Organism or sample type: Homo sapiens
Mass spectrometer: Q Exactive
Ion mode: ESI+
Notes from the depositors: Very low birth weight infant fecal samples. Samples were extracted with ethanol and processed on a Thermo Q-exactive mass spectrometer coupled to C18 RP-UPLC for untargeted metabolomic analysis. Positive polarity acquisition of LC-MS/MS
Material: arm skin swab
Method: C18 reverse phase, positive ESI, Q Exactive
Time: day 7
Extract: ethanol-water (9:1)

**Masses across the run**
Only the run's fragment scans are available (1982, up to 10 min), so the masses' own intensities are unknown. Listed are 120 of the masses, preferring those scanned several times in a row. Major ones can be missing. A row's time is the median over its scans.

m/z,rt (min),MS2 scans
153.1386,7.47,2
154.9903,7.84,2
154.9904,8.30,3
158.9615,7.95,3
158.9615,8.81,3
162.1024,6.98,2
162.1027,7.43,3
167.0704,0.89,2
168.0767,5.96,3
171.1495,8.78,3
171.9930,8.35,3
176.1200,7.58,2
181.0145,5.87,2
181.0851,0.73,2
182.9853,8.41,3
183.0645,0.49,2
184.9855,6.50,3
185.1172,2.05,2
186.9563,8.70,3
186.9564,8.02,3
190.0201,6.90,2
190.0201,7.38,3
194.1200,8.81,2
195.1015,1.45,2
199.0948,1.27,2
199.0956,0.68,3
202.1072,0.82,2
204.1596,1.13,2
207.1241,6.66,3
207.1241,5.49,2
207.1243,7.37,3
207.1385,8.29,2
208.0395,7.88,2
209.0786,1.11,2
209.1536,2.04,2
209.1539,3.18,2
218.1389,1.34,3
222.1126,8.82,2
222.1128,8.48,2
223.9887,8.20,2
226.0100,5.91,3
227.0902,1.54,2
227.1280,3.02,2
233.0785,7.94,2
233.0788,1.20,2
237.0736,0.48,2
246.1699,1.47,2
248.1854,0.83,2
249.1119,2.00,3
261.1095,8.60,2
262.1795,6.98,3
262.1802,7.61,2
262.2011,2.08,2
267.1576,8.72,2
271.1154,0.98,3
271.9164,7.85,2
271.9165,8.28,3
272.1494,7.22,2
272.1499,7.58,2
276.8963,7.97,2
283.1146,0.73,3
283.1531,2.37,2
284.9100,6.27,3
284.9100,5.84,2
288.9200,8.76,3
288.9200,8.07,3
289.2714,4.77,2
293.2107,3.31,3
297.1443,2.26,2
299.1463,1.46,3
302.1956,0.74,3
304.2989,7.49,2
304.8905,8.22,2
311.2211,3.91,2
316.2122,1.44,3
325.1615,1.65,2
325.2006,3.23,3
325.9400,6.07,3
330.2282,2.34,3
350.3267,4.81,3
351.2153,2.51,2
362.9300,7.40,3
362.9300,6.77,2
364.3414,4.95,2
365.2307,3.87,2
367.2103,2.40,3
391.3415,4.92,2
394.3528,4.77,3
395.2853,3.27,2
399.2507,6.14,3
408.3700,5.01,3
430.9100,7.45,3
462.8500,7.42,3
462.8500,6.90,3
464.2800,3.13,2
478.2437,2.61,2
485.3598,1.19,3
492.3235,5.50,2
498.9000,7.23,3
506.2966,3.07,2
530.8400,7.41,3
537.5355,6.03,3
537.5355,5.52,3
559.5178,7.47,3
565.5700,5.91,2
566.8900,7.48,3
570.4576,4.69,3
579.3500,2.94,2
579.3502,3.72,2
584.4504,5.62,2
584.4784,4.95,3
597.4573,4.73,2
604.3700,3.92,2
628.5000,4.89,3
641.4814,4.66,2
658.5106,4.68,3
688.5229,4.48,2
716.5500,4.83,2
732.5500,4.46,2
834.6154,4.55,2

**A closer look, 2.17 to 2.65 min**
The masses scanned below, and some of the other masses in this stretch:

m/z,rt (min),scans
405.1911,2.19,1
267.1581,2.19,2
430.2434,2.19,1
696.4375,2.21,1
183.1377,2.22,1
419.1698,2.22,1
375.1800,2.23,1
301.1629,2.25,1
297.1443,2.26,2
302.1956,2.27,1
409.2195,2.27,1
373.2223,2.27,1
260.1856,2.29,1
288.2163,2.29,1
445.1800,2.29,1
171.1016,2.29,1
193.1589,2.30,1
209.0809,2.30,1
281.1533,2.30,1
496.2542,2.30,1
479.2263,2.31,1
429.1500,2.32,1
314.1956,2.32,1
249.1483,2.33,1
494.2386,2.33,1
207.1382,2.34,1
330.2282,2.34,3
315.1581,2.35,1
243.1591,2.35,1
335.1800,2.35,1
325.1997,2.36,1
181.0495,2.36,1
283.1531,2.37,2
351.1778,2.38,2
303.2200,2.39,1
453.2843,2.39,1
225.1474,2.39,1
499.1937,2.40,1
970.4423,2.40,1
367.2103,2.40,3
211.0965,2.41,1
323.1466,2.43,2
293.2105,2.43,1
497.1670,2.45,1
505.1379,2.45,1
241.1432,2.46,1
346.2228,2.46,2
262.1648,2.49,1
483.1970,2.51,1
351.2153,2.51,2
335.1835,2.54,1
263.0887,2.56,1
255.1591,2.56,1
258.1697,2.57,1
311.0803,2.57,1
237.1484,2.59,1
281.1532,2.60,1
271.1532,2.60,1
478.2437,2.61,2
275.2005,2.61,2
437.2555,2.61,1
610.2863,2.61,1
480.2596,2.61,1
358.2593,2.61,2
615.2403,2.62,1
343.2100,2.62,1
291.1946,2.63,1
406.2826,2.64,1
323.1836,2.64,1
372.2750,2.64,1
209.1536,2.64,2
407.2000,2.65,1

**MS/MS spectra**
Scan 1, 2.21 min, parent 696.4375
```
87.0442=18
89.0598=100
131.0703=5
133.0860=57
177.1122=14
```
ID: Likely HO-PEG15-OH, OCCOCCOCCOCCOCCOCCOCCOCCOCCOCCOCCOCCOCCOCCOCCO (C30H62O16, [M+NH4]+). Likely class: Organooxygen compounds.
Possible structures for C30H62O16 [M+NH4]+ (probability): HO-PEG15-OH, OCCOCCOCCOCCOCCOCCOCCOCCOCCOCCOCCOCCOCCOCCOCCO (89%); not listed (11%)
Peak formulas, by exact mass: 177.1122 C8H17O4+ from *CCOCCOCCOCCO; 133.0860 C6H13O3+ from *CCOCCOCCO; 131.0703 C6H11O3+; 89.0598 C4H9O2+ from *CCOCCO; 87.0442 C4H7O2+

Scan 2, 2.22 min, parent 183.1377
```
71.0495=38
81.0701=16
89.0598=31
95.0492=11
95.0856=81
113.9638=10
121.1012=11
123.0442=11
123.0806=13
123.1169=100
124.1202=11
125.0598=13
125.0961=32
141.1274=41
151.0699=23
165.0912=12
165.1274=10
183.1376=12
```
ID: C11H19O2+; most likely C11H18O2 as [M+H]+. No structure assigned.
Possible structures for C11H18O2 [M+H]+ (probability): 6-(3-hexenyl)tetrahydro-2H-pyran-2-one, CCC=CCCC1CCCC(=O)O1 (11%); not listed (89%)
Peak formulas, by exact mass: 183.1376 C11H19O2+ (precursor); 165.1274 C11H17O+ (H2O lost); 141.1274 C9H17O+ (C2H2O lost); 125.0961 C8H13O+ (C3H6O lost); 125.0598 C7H9O2+ (C4H10 lost); 123.1169 C9H15+ (C2H4O2 lost); 123.0806 C8H11O+ (C3H8O lost); 121.1012 C9H13+ (C2H6O2 lost); 95.0856 C7H11+ (C4H8O2 lost); 95.0492 C6H7O+ (C5H12O lost); 81.0701 C6H9+; 71.0495 C4H7O+

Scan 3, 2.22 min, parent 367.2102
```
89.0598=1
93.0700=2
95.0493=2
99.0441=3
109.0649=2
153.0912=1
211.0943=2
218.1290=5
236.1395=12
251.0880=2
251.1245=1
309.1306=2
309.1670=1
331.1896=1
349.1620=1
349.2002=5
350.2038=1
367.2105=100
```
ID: [M+Na]+ of C18H32O6; a weak lead is delta14-9-PhytoF, CCC(O)C=CC(O)C1CC(O)C(CCCCCCCC(=O)O)O1 or something close to it.
Possible structures for C18H32O6 [M+Na]+ (probability): delta14-9-PhytoF, CCC(O)C=CC(O)C1CC(O)C(CCCCCCCC(=O)O)O1 (14%); delta10-13-PhytoF, CCC1OC(C(O)C=CC(O)CCCCCCCC(=O)O)CC1O (6%); delta14-10-PhytoF, CCC(O)C=CC1OC(C(O)CCCCCCCC(=O)O)CC1O (6%); FA 18:2+4O, CCC(O)C1CC(O)C(C=CC(O)CCCCCCCC(=O)O)O1 (6%); CCC(O)C1CC(O)C(CC=CCC(O)CCCCCC(=O)O)O1 (5%); not listed (63%)
Peak formulas, by exact mass: 367.2105 C18H32NaO6+ (precursor); 349.2002 C18H30NaO5+ (H2O lost); 309.1670 C15H26NaO5+ (C3H6O lost); 309.1306 C14H22NaO6+ (C4H10 lost); 251.1245 C12H20NaO4+; 251.0880 C11H16NaO5+; 211.0943 C9H16NaO4+; 153.0912 C9H13O2+; 109.0649 C7H9O+; 99.0441 C5H7O2+; 95.0493 C6H7O+; 93.0700 C7H9+; 89.0598 C4H9O2+

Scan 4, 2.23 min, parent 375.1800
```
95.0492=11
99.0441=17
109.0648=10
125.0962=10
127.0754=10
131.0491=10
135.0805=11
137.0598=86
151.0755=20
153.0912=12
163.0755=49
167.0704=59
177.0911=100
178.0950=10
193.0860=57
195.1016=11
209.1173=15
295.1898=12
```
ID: C21H27O6+; most likely C21H26O6 as [M+H]+. No structure assigned.
Possible structures for C21H26O6 [M+H]+ (probability): Hexahydrocurcumin, COc1cc(CCC(=O)CC(O)CCc2ccc(O)c(OC)c2)ccc1O (5%); CC=Cc1cc(OC)c(O)c(C(CO)Cc2cc(OC)c(O)c(OC)c2)c1 (4%); COc1cc(C2Oc3c(OC)cc(CCCO)cc3C2C)cc(OC)c1O (in silico) (4%); not listed (87%)
Peak formulas, by exact mass: 209.1173 C12H17O3+; 195.1016 C11H15O3+; 193.0860 C11H13O3+; 177.0911 C11H13O2+; 167.0704 C9H11O3+; 163.0755 C10H11O2+; 153.0912 C9H13O2+; 151.0755 C9H11O2+; 137.0598 C8H9O2+; 135.0805 C9H11O+; 131.0491 C9H7O+; 127.0754 C7H11O2+; 125.0962 C8H13O+; 109.0648 C7H9O+; 99.0441 C5H7O2+; 95.0492 C6H7O+

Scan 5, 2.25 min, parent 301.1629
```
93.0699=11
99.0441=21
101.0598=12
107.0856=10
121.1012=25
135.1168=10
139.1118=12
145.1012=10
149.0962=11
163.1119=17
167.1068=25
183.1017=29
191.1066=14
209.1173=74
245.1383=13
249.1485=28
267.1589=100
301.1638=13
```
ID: Composition C15H25O6+; not identified further.
Peak formulas, by exact mass: 301.1638 C15H25O6+ (precursor); 245.1383 C12H21O5+ (C3H4O lost); 209.1173 C12H17O3+ (C3H8O3 lost); 191.1066 C12H15O2+; 183.1017 C10H15O3+; 167.1068 C10H15O2+; 163.1119 C11H15O+; 149.0962 C10H13O+; 145.1012 C11H13+; 139.1118 C9H15O+; 135.1168 C10H15+; 121.1012 C9H13+; 107.0856 C8H11+; 101.0598 C5H9O2+; 99.0441 C5H7O2+; 93.0699 C7H9+

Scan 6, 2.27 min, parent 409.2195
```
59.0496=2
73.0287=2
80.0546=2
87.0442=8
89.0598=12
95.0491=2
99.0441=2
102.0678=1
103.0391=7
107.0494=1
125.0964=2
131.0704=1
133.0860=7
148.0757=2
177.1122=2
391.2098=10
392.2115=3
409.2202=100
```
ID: C20H34NaO7+; most likely C20H34O7 as [M+Na]+. No structure assigned.
Peak formulas, by exact mass: 409.2202 C20H34NaO7+ (precursor); 391.2098 C20H32NaO6+ (H2O lost); 177.1122 C8H17O4+; 133.0860 C6H13O3+; 131.0704 C6H11O3+; 125.0964 C8H13O+; 107.0494 C7H7O+; 103.0391 C4H7O3+; 99.0441 C5H7O2+; 95.0491 C6H7O+; 89.0598 C4H9O2+; 87.0442 C4H7O2+; 73.0287 C3H5O2+; 59.0496 C3H7O+

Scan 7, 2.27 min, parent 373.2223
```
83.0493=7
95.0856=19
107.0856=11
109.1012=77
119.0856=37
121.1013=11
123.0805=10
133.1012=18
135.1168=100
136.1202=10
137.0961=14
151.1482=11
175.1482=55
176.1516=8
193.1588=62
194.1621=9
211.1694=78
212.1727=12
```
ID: C19H33O7+; most likely C19H32O7 as [M+H]+. No structure assigned. Likely class: Fatty Acyls.
Possible structures for C19H32O7 [M+H]+ (probability): CC1=CC(=O)CC(C)(C)C1CCC(C)OC1OC(CO)C(O)C(O)C1O (12%); not listed (88%)
Peak formulas, by exact mass: 211.1694 C13H23O2+; 193.1588 C13H21O+; 175.1482 C13H19+; 151.1482 C11H19+; 137.0961 C9H13O+; 135.1168 C10H15+; 133.1012 C10H13+; 123.0805 C8H11O+; 121.1013 C9H13+; 119.0856 C9H11+; 109.1012 C8H13+; 107.0856 C8H11+; 95.0856 C7H11+; 83.0493 C5H7O+

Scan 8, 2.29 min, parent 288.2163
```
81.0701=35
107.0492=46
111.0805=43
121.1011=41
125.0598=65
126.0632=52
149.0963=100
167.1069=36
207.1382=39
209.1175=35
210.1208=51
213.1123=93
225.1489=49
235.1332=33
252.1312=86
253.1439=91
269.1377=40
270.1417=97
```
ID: Best ion formula, uncertain: C15H30NO4+. This scan alone may not settle the call.
Peak formulas, by exact mass: 225.1489 C13H21O3+; 207.1382 C13H19O2+; 149.0963 C10H13O+; 125.0598 C7H9O2+; 121.1011 C9H13+; 111.0805 C7H11O+; 107.0492 C7H7O+; 81.0701 C6H9+

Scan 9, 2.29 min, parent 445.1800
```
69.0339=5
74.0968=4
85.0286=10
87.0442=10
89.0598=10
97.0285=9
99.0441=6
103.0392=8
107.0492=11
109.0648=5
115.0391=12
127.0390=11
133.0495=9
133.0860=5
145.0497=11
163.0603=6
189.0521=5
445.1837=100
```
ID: Fragments with one fitting formula: 133.0860 C6H13O3+, 127.0390 C6H7O3+, 115.0391 C5H7O3+, 109.0648 C7H9O+, 107.0492 C7H7O+, 103.0392 C4H7O3+, 99.0441 C5H7O2+, 97.0285 C5H5O2+, 89.0598 C4H9O2+, 87.0442 C4H7O2+, 85.0286 C4H5O2+, 74.0968 C4H12N+, 69.0339 C4H5O+. Ranked ion formulas (unconfirmed): C23H29N2O5S+ 0.15; C19H29N2O10+ 0.11.

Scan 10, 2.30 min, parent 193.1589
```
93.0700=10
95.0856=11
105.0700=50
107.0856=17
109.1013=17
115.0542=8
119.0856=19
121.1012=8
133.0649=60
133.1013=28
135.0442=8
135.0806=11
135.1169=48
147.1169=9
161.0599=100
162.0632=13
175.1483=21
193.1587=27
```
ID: Composition C13H21O+; not identified further.
Peak formulas, by exact mass: 193.1587 C13H21O+ (precursor); 175.1483 C13H19+ (H2O lost); 147.1169 C11H15+ (C2H6O lost); 135.1169 C10H15+ (C3H6O lost); 135.0806 C9H11O+ (C4H10 lost); 133.1013 C10H13+ (C3H8O lost); 121.1012 C9H13+ (C4H8O lost); 119.0856 C9H11+ (C4H10O lost); 109.1013 C8H13+ (C5H8O lost); 107.0856 C8H11+ (C5H10O lost); 105.0700 C8H9+ (C5H12O lost); 95.0856 C7H11+ (C6H10O lost); 93.0700 C7H9+

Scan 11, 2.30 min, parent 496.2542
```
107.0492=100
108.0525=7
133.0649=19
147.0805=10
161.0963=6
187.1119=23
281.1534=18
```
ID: [M+NH4]+ of C25H34O9; a weak lead is OCC1OC(OC(CCc2ccc(O)cc2)CC(O)CCc2ccc(O)cc2)C(O)C(O)C1O or something close to it.
Peak formulas, by exact mass: 187.1119 C13H15O+; 161.0963 C11H13O+; 147.0805 C10H11O+; 133.0649 C9H9O+; 107.0492 C7H7O+

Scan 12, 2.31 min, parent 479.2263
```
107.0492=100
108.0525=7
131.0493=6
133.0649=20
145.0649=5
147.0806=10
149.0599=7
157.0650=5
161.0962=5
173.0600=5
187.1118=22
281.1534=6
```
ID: Comes out with scan 11, and together they fit one molecule, C25H34O9, as [M+NH4]+ there and [M+H]+ here. [M+H]+ of C25H34O9; a weak lead is OCC1OC(OC(CCc2ccc(O)cc2)CC(O)CCc2ccc(O)cc2)C(O)C(O)C1O or something close to it.
Possible structures for C25H34O9 [M+H]+ (probability): OCC1OC(OC(CCc2ccc(O)cc2)CC(O)CCc2ccc(O)cc2)C(O)C(O)C1O (19%); not listed (81%)
Peak formulas, by exact mass: 281.1534 C19H21O2+; 187.1118 C13H15O+; 173.0600 C11H9O2+; 161.0962 C11H13O+; 157.0650 C11H9O+; 149.0599 C9H9O2+; 147.0806 C10H11O+; 145.0649 C10H9O+; 133.0649 C9H9O+; 131.0493 C9H7O+; 107.0492 C7H7O+

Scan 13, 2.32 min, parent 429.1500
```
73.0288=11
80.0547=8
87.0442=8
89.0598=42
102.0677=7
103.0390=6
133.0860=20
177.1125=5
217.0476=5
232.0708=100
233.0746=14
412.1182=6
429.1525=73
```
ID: C21H26NaO8+; most likely C21H26O8 as [M+Na]+. No structure assigned.
Possible structures for C21H26O8 [M+Na]+ (probability): COc1cc(C(O)C(CO)Oc2c(OC)cc(C=CCO)cc2OC)ccc1O (47%); not listed (53%)
Peak formulas, by exact mass: 429.1525 C21H26NaO8+ (precursor); 232.0708 C11H13NaO4+•; 217.0476 C10H10NaO4+; 177.1125 C8H17O4+; 133.0860 C6H13O3+; 103.0390 C4H7O3+; 89.0598 C4H9O2+; 87.0442 C4H7O2+; 73.0288 C3H5O2+

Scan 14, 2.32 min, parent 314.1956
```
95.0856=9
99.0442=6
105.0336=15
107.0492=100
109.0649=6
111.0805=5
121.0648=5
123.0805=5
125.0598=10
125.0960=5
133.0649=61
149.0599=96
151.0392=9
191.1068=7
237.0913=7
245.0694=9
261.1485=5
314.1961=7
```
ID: C16H28NO5+; most likely C16H24O5 as [M+NH4]+. No structure assigned.
Peak formulas, by exact mass: 314.1961 C16H28NO5+ (precursor); 261.1485 C16H21O3+ (2 H2O + NH3 lost); 151.0392 C8H7O3+; 149.0599 C9H9O2+; 133.0649 C9H9O+; 125.0960 C8H13O+; 125.0598 C7H9O2+; 123.0805 C8H11O+; 121.0648 C8H9O+; 111.0805 C7H11O+; 109.0649 C7H9O+; 107.0492 C7H7O+; 105.0336 C7H5O+; 99.0442 C5H7O2+; 95.0856 C7H11+

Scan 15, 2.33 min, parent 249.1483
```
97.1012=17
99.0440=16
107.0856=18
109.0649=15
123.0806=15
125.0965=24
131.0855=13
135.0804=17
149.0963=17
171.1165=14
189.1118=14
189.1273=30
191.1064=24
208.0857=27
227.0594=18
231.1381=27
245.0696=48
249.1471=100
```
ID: Losses from the precursor: H2O to 231.1381, C2H4O2 to 189.1273. Fragments with one fitting formula: 171.1165 C13H15+, 149.0963 C10H13O+, 131.0855 C10H11+, 125.0965 C8H13O+, 123.0806 C8H11O+, 109.0649 C7H9O+, 107.0856 C8H11+, 99.0440 C5H7O2+, 97.1012 C7H13+.

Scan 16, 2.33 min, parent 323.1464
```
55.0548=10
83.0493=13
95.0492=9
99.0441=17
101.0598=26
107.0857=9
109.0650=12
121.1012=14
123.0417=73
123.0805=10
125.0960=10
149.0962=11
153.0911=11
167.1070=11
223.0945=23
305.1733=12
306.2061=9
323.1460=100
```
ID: C15H24NaO6+; most likely C15H24O6 as [M+Na]+. No structure assigned.
Peak formulas, by exact mass: 323.1460 C15H24NaO6+ (precursor); 223.0945 C10H16NaO4+; 167.1070 C10H15O2+; 153.0911 C9H13O2+; 149.0962 C10H13O+; 125.0960 C8H13O+; 123.0805 C8H11O+; 123.0417 C5H8NaO2+; 121.1012 C9H13+; 109.0650 C7H9O+; 107.0857 C8H11+; 101.0598 C5H9O2+; 99.0441 C5H7O2+; 95.0492 C6H7O+; 83.0493 C5H7O+; 55.0548 C4H7+

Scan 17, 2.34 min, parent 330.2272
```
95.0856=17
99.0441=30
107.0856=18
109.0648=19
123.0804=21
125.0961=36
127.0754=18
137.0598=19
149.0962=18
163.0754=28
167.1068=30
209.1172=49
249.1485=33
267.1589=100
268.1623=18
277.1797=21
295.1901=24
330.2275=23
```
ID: C17H32NO5+; most likely C17H28O5 as [M+NH4]+. No structure assigned.
Peak formulas, by exact mass: 330.2275 C17H32NO5+ (precursor); 295.1901 C17H27O4+ (H2O + NH3 lost); 277.1797 C17H25O3+ (2 H2O + NH3 lost); 267.1589 C15H23O4+; 249.1485 C15H21O3+; 167.1068 C10H15O2+; 163.0754 C10H11O2+; 149.0962 C10H13O+; 137.0598 C8H9O2+; 127.0754 C7H11O2+; 125.0961 C8H13O+; 123.0804 C8H11O+; 109.0648 C7H9O+; 107.0856 C8H11+; 99.0441 C5H7O2+; 95.0856 C7H11+

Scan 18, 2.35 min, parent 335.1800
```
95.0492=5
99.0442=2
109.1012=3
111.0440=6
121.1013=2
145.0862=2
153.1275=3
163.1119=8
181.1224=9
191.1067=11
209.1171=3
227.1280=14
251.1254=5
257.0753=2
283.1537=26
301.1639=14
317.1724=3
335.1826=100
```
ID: Fragments with one fitting formula: 163.1119 C11H15O+, 153.1275 C10H17O+, 145.0862 C7H13O3+, 121.1013 C9H13+, 109.1012 C8H13+, 99.0442 C5H7O2+, 95.0492 C6H7O+.

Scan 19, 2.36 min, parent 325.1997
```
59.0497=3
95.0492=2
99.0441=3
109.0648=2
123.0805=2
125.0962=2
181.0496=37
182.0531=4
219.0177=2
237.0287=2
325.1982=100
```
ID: Ranked ion formulas (unconfirmed): C18H29O5+ 0.69. Assuming C18H29O5+: assigned product ions: 181.0496 C9H9O4+, 125.0962 C8H13O+, 123.0805 C8H11O+, 109.0648 C7H9O+, 99.0441 C5H7O2+, 95.0492 C6H7O+, 59.0497 C3H7O+.

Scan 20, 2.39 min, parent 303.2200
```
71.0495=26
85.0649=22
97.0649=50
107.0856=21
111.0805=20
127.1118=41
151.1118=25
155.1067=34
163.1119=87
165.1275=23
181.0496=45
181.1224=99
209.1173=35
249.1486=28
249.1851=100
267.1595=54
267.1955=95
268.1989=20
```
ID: Fragments with one fitting formula: 127.1118 C8H15O+, 111.0805 C7H11O+, 97.0649 C6H9O+, 85.0649 C5H9O+, 71.0495 C4H7O+.

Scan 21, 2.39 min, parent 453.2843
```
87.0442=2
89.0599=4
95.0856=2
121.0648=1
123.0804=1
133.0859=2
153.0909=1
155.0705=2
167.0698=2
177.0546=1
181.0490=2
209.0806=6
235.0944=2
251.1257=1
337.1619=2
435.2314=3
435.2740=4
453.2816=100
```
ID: Losses from the precursor: H2O to 435.2740. Fragments with one fitting formula: 155.0705 C8H11O3+, 121.0648 C8H9O+, 95.0856 C7H11+, 89.0599 C4H9O2+, 87.0442 C4H7O2+. Ranked ion formulas (unconfirmed): C23H42NaO7+ 0.22.

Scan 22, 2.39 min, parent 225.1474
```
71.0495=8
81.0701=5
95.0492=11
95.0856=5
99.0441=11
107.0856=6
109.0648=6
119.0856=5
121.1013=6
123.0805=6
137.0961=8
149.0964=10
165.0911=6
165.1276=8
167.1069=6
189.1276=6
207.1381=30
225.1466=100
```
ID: Fragments with one fitting formula: 165.1276 C11H17O+, 149.0964 C10H13O+, 137.0961 C9H13O+, 123.0805 C8H11O+, 121.1013 C9H13+, 119.0856 C9H11+, 109.0648 C7H9O+, 107.0856 C8H11+, 99.0441 C5H7O2+, 95.0856 C7H11+, 95.0492 C6H7O+, 81.0701 C6H9+, 71.0495 C4H7O+. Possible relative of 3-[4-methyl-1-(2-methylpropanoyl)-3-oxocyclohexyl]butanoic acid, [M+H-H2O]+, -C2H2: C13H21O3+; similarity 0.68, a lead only.

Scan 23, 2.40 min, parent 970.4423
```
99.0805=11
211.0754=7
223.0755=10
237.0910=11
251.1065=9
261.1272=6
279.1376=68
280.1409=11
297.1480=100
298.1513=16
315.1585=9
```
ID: C50H68NO18+; most likely C25H32O9 as [2M+NH4]+. No structure assigned. This ion alone may not settle the call.
Peak formulas, by exact mass: 315.1585 C19H23O4+; 297.1480 C19H21O3+; 279.1376 C19H19O2+; 261.1272 C19H17O+; 251.1065 C17H15O2+; 237.0910 C16H13O2+; 223.0755 C15H11O2+; 211.0754 C14H11O2+; 99.0805 C6H11O+

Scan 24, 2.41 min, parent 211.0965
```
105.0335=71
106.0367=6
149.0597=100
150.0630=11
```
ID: [M+H]+ of C11H14O4; a weak lead is 2-(2-Hydroxyethoxy)ethyl benzoate, O=C(OCCOCCO)c1ccccc1 or something close to it. Likely class: Benzene and substituted derivatives.
Possible structures for C11H14O4 [M+H]+ (probability): 2-(2-Hydroxyethoxy)ethyl benzoate, O=C(OCCOCCO)c1ccccc1 (44%); not listed (56%)
Peak formulas, by exact mass: 149.0597 C9H9O2+ (C2H6O2 lost); 105.0335 C7H5O+

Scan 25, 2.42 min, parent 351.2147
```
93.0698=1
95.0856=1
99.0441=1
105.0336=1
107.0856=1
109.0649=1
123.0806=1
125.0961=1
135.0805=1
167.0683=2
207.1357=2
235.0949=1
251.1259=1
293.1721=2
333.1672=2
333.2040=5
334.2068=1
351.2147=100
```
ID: Best ion formula, uncertain: C18H32NaO5+.
Peak formulas, by exact mass: 351.2147 C18H32NaO5+ (precursor); 333.2040 C18H30NaO4+ (H2O lost); 293.1721 C15H26NaO4+ (C3H6O lost); 251.1259 C12H20NaO4+; 235.0949 C11H16NaO4+; 207.1357 C11H20NaO2+; 167.0683 C7H12NaO3+; 135.0805 C9H11O+; 125.0961 C8H13O+; 123.0806 C8H11O+; 109.0649 C7H9O+; 107.0856 C8H11+; 105.0336 C7H5O+; 99.0441 C5H7O2+; 95.0856 C7H11+; 93.0698 C7H9+

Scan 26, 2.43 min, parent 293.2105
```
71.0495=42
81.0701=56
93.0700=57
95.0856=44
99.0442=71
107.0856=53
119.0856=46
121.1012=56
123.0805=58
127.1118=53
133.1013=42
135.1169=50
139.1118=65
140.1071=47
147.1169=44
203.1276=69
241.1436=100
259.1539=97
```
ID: Composition C18H29O3+; not identified further.
Peak formulas, by exact mass: 147.1169 C11H15+; 139.1118 C9H15O+; 135.1169 C10H15+; 133.1013 C10H13+; 127.1118 C8H15O+; 123.0805 C8H11O+; 121.1012 C9H13+; 119.0856 C9H11+; 107.0856 C8H11+; 99.0442 C5H7O2+; 95.0856 C7H11+; 93.0700 C7H9+; 81.0701 C6H9+; 71.0495 C4H7O+

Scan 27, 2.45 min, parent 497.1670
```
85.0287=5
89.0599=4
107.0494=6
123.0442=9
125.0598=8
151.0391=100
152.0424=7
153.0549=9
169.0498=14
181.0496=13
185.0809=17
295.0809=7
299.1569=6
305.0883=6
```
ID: C23H29O12+; most likely C23H28O12 as [M+H]+. No structure assigned. Likely class: Tannins.
Possible structures for C23H28O12 [M+H]+ (probability): COc1cc(C(=O)OCC2OC(Oc3cc(OC)c(OC)c(OC)c3)C(O)C(O)C2O)ccc1O (52%); not listed (48%)
Peak formulas, by exact mass: 305.0883 C12H17O9+; 295.0809 C14H15O7+; 185.0809 C9H13O4+; 181.0496 C9H9O4+; 169.0498 C8H9O4+; 153.0549 C8H9O3+; 151.0391 C8H7O3+; 125.0598 C7H9O2+; 123.0442 C7H7O2+; 107.0494 C7H7O+; 89.0599 C4H9O2+; 85.0287 C4H5O2+

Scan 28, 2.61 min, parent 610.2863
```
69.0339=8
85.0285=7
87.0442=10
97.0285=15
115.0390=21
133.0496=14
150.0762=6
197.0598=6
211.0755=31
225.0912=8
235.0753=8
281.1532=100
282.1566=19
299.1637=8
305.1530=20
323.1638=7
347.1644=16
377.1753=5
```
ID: [M+NH4]+ of C30H40O12; a weak lead is Aceroside III, OCC1(O)COC(OCC2OC(OC3CCCCc4ccc(O)c(c4)Oc4ccc(cc4)CC3)C(O)C(O)C2O)C1O or something close to it.
Possible structures for C30H40O12 [M+NH4]+ (probability): Aceroside III, OCC1(O)COC(OCC2OC(OC3CCCCc4ccc(O)c(c4)Oc4ccc(cc4)CC3)C(O)C(O)C2O)C1O (34%); OCC1(O)COC(OCC2OC(OC3CCCCc4ccc(O)c(c4)Oc4cccc(c4)CC3)C(O)C(O)C2O)C1O (13%); not listed (53%)
Peak formulas, by exact mass: 323.1638 C21H23O3+; 305.1530 C21H21O2+; 299.1637 C19H23O3+; 281.1532 C19H21O2+; 235.0753 C16H11O2+; 225.0912 C15H13O2+; 211.0755 C14H11O2+; 197.0598 C13H9O2+; 150.0762 C5H12NO4+; 133.0496 C5H9O4+; 115.0390 C5H7O3+; 97.0285 C5H5O2+; 87.0442 C4H7O2+; 85.0285 C4H5O2+; 69.0339 C4H5O+

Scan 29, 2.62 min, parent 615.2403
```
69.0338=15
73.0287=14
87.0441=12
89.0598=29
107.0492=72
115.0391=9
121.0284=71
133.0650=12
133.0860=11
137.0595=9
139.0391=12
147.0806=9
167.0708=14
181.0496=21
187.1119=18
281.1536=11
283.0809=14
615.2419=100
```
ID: Appears at about the same time as scan 28, and together they fit one molecule, C30H40O12, as [M+NH4]+ there and [M+Na]+ here. So this ion is probably C30H40NaO12+.
Peak formulas, by exact mass: 615.2419 C30H40NaO12+ (precursor); 283.0809 C13H15O7+; 281.1536 C19H21O2+; 187.1119 C13H15O+; 181.0496 C9H9O4+; 167.0708 C9H11O3+; 147.0806 C10H11O+; 139.0391 C7H7O3+; 137.0595 C8H9O2+; 133.0860 C6H13O3+; 133.0650 C9H9O+; 121.0284 C7H5O2+; 115.0391 C5H7O3+; 107.0492 C7H7O+; 89.0598 C4H9O2+; 87.0441 C4H7O2+; 73.0287 C3H5O2+; 69.0338 C4H5O+

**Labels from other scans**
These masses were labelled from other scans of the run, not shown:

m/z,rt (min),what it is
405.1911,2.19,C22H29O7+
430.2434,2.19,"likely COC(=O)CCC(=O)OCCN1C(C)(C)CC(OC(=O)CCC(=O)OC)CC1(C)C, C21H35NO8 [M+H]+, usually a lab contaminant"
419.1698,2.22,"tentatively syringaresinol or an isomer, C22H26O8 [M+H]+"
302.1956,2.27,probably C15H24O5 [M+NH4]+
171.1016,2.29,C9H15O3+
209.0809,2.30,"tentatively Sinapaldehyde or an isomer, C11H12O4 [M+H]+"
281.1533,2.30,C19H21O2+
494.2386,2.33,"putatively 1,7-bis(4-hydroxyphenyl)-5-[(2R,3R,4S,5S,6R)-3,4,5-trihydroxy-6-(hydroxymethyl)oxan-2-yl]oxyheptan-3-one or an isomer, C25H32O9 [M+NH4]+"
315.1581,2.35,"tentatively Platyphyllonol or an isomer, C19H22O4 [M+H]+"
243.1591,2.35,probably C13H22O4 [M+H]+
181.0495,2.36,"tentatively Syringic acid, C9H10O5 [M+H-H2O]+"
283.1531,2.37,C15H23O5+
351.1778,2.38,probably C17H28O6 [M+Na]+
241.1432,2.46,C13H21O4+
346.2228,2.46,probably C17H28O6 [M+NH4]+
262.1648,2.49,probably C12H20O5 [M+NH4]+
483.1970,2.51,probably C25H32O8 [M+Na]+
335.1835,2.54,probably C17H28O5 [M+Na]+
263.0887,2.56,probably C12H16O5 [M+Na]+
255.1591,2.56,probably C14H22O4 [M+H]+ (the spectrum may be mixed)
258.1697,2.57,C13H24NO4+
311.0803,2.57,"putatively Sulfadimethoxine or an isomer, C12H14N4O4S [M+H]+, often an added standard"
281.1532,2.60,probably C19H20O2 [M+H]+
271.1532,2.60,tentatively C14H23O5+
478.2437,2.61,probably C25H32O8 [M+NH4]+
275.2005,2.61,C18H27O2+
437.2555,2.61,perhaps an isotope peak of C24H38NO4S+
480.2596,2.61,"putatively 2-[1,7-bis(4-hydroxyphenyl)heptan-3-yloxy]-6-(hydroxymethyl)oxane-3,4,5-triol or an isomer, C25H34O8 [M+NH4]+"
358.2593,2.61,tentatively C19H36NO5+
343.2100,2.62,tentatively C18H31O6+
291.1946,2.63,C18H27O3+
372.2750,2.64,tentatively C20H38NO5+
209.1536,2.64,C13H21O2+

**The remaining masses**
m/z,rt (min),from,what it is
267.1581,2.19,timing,probably [M+H-H2O]+ of the molecule that gives 302.1956 (C15H24O5)
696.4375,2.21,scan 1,"likely HO-PEG15-OH, C30H62O16 [M+NH4]+, usually a lab contaminant"
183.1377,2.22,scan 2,probably C11H18O2 [M+H]+
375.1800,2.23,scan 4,probably C21H26O6 [M+H]+
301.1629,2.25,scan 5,C15H25O6+
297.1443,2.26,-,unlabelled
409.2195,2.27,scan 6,probably C20H34O7 [M+Na]+
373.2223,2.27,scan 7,probably C19H32O7 [M+H]+
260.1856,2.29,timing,probably [M+NH4]+ of the molecule that gives 243.1591 (C13H22O4)
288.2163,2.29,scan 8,tentatively C15H30NO4+
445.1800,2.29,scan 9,unlabelled
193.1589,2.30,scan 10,C13H21O+
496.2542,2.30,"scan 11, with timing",probably [M+NH4]+ of the molecule that gives 479.2263 (C25H34O9)
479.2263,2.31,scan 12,"tentatively OCC1OC(OC(CCc2ccc(O)cc2)CC(O)CCc2ccc(O)cc2)C(O)C(O)C1O or an isomer, C25H34O9 [M+H]+"
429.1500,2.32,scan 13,probably C21H26O8 [M+Na]+
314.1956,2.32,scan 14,probably C16H24O5 [M+NH4]+
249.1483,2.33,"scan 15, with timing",probably [M+H-2H2O]+ of the molecule that gives 302.1956 (C15H24O5)
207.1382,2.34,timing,probably [M+H-2H2O]+ of the molecule that gives 243.1591 (C13H22O4)
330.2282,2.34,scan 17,probably C17H28O5 [M+NH4]+
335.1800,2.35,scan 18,unlabelled
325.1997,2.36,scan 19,unlabelled
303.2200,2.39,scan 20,unlabelled
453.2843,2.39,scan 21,unlabelled
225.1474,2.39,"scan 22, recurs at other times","unlabelled (perhaps background, or a peak's tail)"
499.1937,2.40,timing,probably [M+Na]+ of the molecule that gives 494.2386 (C25H32O9)
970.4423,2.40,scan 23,probably C25H32O9 [2M+NH4]+
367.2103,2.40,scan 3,"tentatively delta14-9-PhytoF or an isomer, C18H32O6 [M+Na]+"
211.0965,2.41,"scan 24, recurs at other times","tentatively 2-(2-Hydroxyethoxy)ethyl benzoate or an isomer, C11H14O4 [M+H]+, usually a lab contaminant (perhaps background, or a peak's tail)"
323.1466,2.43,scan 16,probably C15H24O6 [M+Na]+
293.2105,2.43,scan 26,C18H29O3+
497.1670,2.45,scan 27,probably C23H28O12 [M+H]+
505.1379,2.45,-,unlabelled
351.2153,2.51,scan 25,tentatively C18H32NaO5+
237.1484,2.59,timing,probably [M+H-H2O]+ of the molecule that gives 255.1591 (C14H22O4)
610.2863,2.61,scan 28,"tentatively Aceroside III or an isomer, C30H40O12 [M+NH4]+"
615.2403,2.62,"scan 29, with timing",probably [M+Na]+ of the molecule that gives 610.2863 (tentatively Aceroside III or an isomer)
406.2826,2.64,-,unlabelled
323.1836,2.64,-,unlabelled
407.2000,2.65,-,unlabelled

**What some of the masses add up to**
- At 2.27 min, 3 masses probably come from one molecule, C15H24O5: 302.1956 [M+NH4]+, 267.1581 [M+H-H2O]+ and 249.1483 [M+H-2H2O]+.
- At 2.31 min, 2 masses probably come from one molecule, tentatively OCC1OC(OC(CCc2ccc(O)cc2)CC(O)CCc2ccc(O)cc2)C(O)C(O)C1O or an isomer (C25H34O9): 479.2263 [M+H]+ and 496.2542 [M+NH4]+.
- At 2.33 min, 2 masses probably come from one molecule, putatively 1,7-bis(4-hydroxyphenyl)-5-[(2R,3R,4S,5S,6R)-3,4,5-trihydroxy-6-(hydroxymethyl)oxan-2-yl]oxyheptan-3-one or an isomer (C25H32O9): 494.2386 [M+NH4]+ and 499.1937 [M+Na]+.
- At 2.35 min, 3 masses probably come from one molecule, C13H22O4: 243.1591 [M+H]+, 260.1856 [M+NH4]+ and 207.1382 [M+H-2H2O]+.
- At 2.56 min, 2 masses probably come from one molecule, C14H22O4: 255.1591 [M+H]+ and 237.1484 [M+H-H2O]+.
- At 2.61 min, 2 masses probably come from one molecule, tentatively Aceroside III or an isomer (C30H40O12): 610.2863 [M+NH4]+ and 615.2403 [M+Na]+.